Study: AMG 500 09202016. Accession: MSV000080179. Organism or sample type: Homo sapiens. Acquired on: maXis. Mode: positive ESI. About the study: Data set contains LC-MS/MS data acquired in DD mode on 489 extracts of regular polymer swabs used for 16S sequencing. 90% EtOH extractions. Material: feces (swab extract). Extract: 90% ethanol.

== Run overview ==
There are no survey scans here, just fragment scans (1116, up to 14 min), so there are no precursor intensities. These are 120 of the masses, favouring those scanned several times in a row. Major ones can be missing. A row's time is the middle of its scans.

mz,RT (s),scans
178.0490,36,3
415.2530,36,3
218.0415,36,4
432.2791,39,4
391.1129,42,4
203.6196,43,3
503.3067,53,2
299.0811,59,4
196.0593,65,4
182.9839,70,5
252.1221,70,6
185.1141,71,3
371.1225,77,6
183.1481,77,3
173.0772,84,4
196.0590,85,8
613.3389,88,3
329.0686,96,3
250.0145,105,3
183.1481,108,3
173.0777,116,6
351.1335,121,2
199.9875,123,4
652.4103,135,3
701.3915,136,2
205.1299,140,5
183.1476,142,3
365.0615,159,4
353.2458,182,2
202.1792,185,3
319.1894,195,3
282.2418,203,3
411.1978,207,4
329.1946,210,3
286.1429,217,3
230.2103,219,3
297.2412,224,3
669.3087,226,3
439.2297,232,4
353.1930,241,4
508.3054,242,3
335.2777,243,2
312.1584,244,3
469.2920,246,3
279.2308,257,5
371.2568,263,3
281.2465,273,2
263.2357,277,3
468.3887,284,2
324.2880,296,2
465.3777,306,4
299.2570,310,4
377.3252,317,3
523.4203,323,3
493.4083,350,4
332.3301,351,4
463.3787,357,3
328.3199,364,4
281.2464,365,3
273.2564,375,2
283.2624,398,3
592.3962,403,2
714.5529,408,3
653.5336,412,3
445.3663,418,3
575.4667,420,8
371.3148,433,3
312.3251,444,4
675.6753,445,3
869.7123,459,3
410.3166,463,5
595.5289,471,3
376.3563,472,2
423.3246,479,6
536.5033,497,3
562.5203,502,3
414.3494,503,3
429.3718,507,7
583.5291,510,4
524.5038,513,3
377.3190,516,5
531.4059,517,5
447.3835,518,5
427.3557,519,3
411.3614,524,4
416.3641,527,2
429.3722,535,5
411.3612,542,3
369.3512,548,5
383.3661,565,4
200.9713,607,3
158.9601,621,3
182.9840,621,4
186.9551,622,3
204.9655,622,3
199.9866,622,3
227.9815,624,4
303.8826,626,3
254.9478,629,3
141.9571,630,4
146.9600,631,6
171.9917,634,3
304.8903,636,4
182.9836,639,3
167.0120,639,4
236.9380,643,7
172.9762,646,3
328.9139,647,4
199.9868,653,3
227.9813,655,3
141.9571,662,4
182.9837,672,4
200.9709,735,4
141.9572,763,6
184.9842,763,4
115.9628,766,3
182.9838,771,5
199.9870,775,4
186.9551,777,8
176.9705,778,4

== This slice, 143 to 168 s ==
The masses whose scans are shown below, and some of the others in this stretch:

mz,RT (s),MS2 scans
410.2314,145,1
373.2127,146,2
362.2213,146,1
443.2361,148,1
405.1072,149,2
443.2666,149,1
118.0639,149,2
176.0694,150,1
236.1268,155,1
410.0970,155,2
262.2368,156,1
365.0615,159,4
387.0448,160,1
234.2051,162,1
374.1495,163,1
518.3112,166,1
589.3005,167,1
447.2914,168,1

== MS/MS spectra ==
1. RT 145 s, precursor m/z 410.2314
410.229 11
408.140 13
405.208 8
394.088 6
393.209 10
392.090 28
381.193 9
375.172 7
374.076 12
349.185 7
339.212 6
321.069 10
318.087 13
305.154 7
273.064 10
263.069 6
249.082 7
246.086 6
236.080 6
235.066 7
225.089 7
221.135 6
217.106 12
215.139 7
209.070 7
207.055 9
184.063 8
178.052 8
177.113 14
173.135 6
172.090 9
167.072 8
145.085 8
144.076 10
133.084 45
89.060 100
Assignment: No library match. Ranked ion formulas (unconfirmed): C17H36N3O6S+ 0.19. By mass alone: 89.060 C4H9O2+. Often a marker: 89.060 (polyethylene glycol unit); isomers are possible.

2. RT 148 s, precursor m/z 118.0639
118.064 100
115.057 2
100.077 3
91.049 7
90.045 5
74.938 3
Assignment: Tentative composition C8H8N+. May be an in-source fragment.

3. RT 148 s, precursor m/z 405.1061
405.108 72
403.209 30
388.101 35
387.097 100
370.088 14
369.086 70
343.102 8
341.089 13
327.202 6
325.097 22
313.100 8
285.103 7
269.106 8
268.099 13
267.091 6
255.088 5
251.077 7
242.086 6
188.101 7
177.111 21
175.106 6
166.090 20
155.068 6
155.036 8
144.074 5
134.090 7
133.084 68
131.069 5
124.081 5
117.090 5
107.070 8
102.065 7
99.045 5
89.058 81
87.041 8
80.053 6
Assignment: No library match. No formula scored well. Neutral losses: 2 H2O to 369.086, CH2O2 + H2O to 341.089. By mass alone: 107.070 C4H11O3+, 102.065 C3H8N3O+, 89.058 C4H9O2+. Often a marker: 89.058 (polyethylene glycol unit); isomers are possible.

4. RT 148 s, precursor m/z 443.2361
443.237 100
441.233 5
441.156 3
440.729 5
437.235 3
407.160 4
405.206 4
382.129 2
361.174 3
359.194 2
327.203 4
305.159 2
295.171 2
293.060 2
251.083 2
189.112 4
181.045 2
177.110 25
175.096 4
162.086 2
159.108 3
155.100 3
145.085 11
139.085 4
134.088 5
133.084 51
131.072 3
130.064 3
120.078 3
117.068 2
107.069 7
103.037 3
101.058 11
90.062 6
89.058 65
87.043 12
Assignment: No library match. Ranked ion formulas (unconfirmed): C21H35N2O8+ 0.16. By mass alone: 107.069 C4H11O3+, 89.058 C4H9O2+, 87.043 C4H7O2+. Often a marker: 89.058 (polyethylene glycol unit); isomers are possible.

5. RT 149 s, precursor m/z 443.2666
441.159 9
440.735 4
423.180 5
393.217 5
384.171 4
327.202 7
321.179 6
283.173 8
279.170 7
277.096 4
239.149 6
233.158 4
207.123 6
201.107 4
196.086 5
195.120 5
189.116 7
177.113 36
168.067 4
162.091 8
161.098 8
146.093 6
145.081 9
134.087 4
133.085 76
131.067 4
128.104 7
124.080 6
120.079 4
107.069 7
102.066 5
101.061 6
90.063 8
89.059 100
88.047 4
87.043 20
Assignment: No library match. No formula scored well. By mass alone: 107.069 C4H11O3+, 89.059 C4H9O2+, 87.043 C4H7O2+. Often a marker: 89.059 (polyethylene glycol unit); isomers are possible.

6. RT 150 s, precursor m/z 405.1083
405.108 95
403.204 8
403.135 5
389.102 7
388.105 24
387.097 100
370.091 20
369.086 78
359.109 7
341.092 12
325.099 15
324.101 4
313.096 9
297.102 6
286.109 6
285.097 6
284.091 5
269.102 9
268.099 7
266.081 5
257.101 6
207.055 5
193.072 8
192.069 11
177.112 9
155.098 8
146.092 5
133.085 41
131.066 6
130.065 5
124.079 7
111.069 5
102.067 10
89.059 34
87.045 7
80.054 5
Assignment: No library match. No formula scored well. Neutral losses: H2O to 387.097, 2 H2O to 369.086, CH2O2 + H2O to 341.092. By mass alone: 89.059 C4H9O2+. Often a marker: 89.059 (polyethylene glycol unit); isomers are possible.

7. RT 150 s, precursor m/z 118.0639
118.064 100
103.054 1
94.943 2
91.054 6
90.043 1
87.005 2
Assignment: The ion is C8H8N+. May be an in-source fragment. (p = 0.95).
Peak assignments:
91.054 = C7H7+ (loss of HCN)
118.064 = precursor

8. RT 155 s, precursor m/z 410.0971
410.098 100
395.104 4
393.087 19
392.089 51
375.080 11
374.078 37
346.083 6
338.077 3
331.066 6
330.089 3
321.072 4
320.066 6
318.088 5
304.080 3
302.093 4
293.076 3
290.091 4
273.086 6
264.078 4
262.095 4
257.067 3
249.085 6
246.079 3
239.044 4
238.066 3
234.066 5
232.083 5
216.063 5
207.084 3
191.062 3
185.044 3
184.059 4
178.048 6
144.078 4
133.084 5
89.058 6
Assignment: Likely formula C20H15N3O7 ([M+H]+, ion C20H16N3O7+).

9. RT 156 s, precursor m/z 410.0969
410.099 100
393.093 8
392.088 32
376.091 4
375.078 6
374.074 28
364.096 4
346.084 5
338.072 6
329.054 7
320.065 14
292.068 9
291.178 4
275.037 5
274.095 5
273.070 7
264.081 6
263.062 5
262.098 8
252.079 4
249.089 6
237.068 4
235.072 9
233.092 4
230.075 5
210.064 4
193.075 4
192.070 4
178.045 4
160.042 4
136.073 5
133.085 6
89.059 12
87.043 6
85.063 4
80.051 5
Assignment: Precursor ion composition C18H13FN7O4+; no structure assigned.
Peak assignments:
87.043 = C4H7O2+
160.042 = C9H5FN2+•
210.064 = C12H8N3O+
230.075 = C9H8N7O+
263.062 = C10H9N5O4+•
273.070 = C11H9N6O3+
338.072 = C15H10N6O4+•
346.084 = C17H9FN7O+ (loss of CH2O2 + H2O)
374.074 = C18H9FN7O2+ (loss of 2 H2O)
392.088 = C18H11FN7O3+ (loss of H2O)
410.099 = precursor

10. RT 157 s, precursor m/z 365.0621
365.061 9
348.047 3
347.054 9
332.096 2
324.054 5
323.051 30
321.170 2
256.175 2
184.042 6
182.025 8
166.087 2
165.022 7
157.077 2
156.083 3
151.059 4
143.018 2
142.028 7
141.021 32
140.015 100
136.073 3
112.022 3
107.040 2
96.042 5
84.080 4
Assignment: Likely formula C16H16N2O4S2 ([M+H]+, ion C16H17N2O4S2+). (p = 0.93). Likely class: Benzene and substituted derivatives.
Peak assignments:
84.080 = C5H10N+
140.015 = C6H6NOS+
182.025 = C8H8NO2S+
184.042 = C8H10NO2S+
323.051 = C14H15N2O3S2+ (loss of C2H2O)
365.061 = precursor

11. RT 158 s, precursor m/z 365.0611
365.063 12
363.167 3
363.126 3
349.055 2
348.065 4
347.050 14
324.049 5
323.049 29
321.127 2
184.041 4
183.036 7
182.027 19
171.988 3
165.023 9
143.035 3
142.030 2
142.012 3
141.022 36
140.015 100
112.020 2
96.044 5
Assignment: Likely formula C16H16N2O4S2 ([M+H]+, ion C16H17N2O4S2+). (p = 0.94).
Peak assignments:
96.044 = C5H6NO+
140.015 = C6H6NOS+
182.027 = C8H8NO2S+
184.041 = C8H10NO2S+
323.049 = C14H15N2O3S2+ (loss of C2H2O)
347.050 = C16H15N2O3S2+ (loss of H2O)
365.063 = precursor

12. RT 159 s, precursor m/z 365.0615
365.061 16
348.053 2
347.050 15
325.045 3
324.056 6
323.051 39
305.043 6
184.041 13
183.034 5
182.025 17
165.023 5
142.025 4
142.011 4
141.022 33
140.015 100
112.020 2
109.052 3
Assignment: Likely formula C16H16N2O4S2 ([M+H]+, ion C16H17N2O4S2+). (p = 0.95).
Peak assignments:
140.015 = C6H6NOS+
182.025 = C8H8NO2S+
184.041 = C8H10NO2S+
323.051 = C14H15N2O3S2+ (loss of C2H2O)
347.050 = C16H15N2O3S2+ (loss of H2O)
365.061 = precursor

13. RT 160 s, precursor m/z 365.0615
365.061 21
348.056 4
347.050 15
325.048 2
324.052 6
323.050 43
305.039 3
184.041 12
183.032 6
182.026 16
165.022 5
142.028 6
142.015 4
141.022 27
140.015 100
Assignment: Likely formula C16H16N2O4S2 ([M+H]+, ion C16H17N2O4S2+). (p = 0.96).
Peak assignments:
140.015 = C6H6NOS+
142.015 = C2H8NO4S+
182.026 = C8H8NO2S+
184.041 = C8H10NO2S+
323.050 = C14H15N2O3S2+ (loss of C2H2O)
347.050 = C16H15N2O3S2+ (loss of H2O)
365.061 = precursor

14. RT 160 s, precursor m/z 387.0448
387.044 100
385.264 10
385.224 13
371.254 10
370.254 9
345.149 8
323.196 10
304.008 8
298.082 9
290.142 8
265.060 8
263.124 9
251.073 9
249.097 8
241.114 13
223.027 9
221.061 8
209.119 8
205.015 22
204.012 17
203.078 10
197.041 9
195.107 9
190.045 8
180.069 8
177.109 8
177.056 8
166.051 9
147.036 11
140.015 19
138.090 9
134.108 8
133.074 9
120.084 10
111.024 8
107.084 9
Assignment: Elutes with scan 10, and the two masses fit one molecule, C16H16N2O4S2, as [M+H]+ there and [M+Na]+ here. The ion is then C16H16N2NaO4S2+.
Peak assignments:
107.084 = C8H11+
111.024 = C4H8NaS+
133.074 = C8H9N2+
134.108 = C10H14+•
138.090 = C8H12NO+
140.015 = C6H6NOS+
147.036 = C2H8N2NaO4+
190.045 = C8H9NNaO3+
203.078 = C9H12N2NaO2+
209.119 = C15H15N+•
221.061 = C12H13O2S+
249.097 = C14H14N2NaO+
251.073 = C13H15O3S+
304.008 = C14H10NO3S2+ (loss of C2H6NNaO)
387.044 = precursor

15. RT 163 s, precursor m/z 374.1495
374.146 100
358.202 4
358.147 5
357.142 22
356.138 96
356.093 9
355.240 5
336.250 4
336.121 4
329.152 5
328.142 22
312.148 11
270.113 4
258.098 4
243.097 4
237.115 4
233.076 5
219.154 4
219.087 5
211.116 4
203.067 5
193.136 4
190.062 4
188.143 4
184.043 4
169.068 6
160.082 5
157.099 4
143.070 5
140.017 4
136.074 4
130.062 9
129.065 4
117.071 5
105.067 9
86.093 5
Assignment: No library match. No formula scored well. Neutral losses: H2O to 356.138, CH2O2 to 328.142.

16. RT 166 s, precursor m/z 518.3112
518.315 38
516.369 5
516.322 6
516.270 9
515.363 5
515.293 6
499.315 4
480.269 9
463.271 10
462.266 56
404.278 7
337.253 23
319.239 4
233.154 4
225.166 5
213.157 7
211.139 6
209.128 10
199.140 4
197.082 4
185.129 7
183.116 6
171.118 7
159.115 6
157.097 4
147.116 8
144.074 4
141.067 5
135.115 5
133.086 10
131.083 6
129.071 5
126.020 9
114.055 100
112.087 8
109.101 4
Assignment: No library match. No formula scored well. By mass alone: 159.115 C12H15+, 147.116 C11H15+, 114.055 C5H8NO2+.

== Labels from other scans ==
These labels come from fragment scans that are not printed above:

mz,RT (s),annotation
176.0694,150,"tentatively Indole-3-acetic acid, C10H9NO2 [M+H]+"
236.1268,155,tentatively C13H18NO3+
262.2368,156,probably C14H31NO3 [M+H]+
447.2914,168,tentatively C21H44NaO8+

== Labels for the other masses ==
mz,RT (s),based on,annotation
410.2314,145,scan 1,unassigned
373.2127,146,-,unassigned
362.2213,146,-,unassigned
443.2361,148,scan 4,unassigned
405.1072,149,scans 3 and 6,unassigned
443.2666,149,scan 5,unassigned
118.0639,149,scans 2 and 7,tentatively C8H8N+
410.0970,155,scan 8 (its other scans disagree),probably C20H15N3O7 [M+H]+
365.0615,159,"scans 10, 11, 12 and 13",probably C16H16N2O4S2 [M+H]+
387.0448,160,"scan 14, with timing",probably [M+Na]+ of the molecule that gives 365.0615 (C16H16N2O4S2)
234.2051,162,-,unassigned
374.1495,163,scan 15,unassigned
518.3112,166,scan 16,unassigned
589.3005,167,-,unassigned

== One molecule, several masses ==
- At 159 s, 2 masses probably come from one molecule, C16H16N2O4S2: 365.0615 [M+H]+ and 387.0448 [M+Na]+.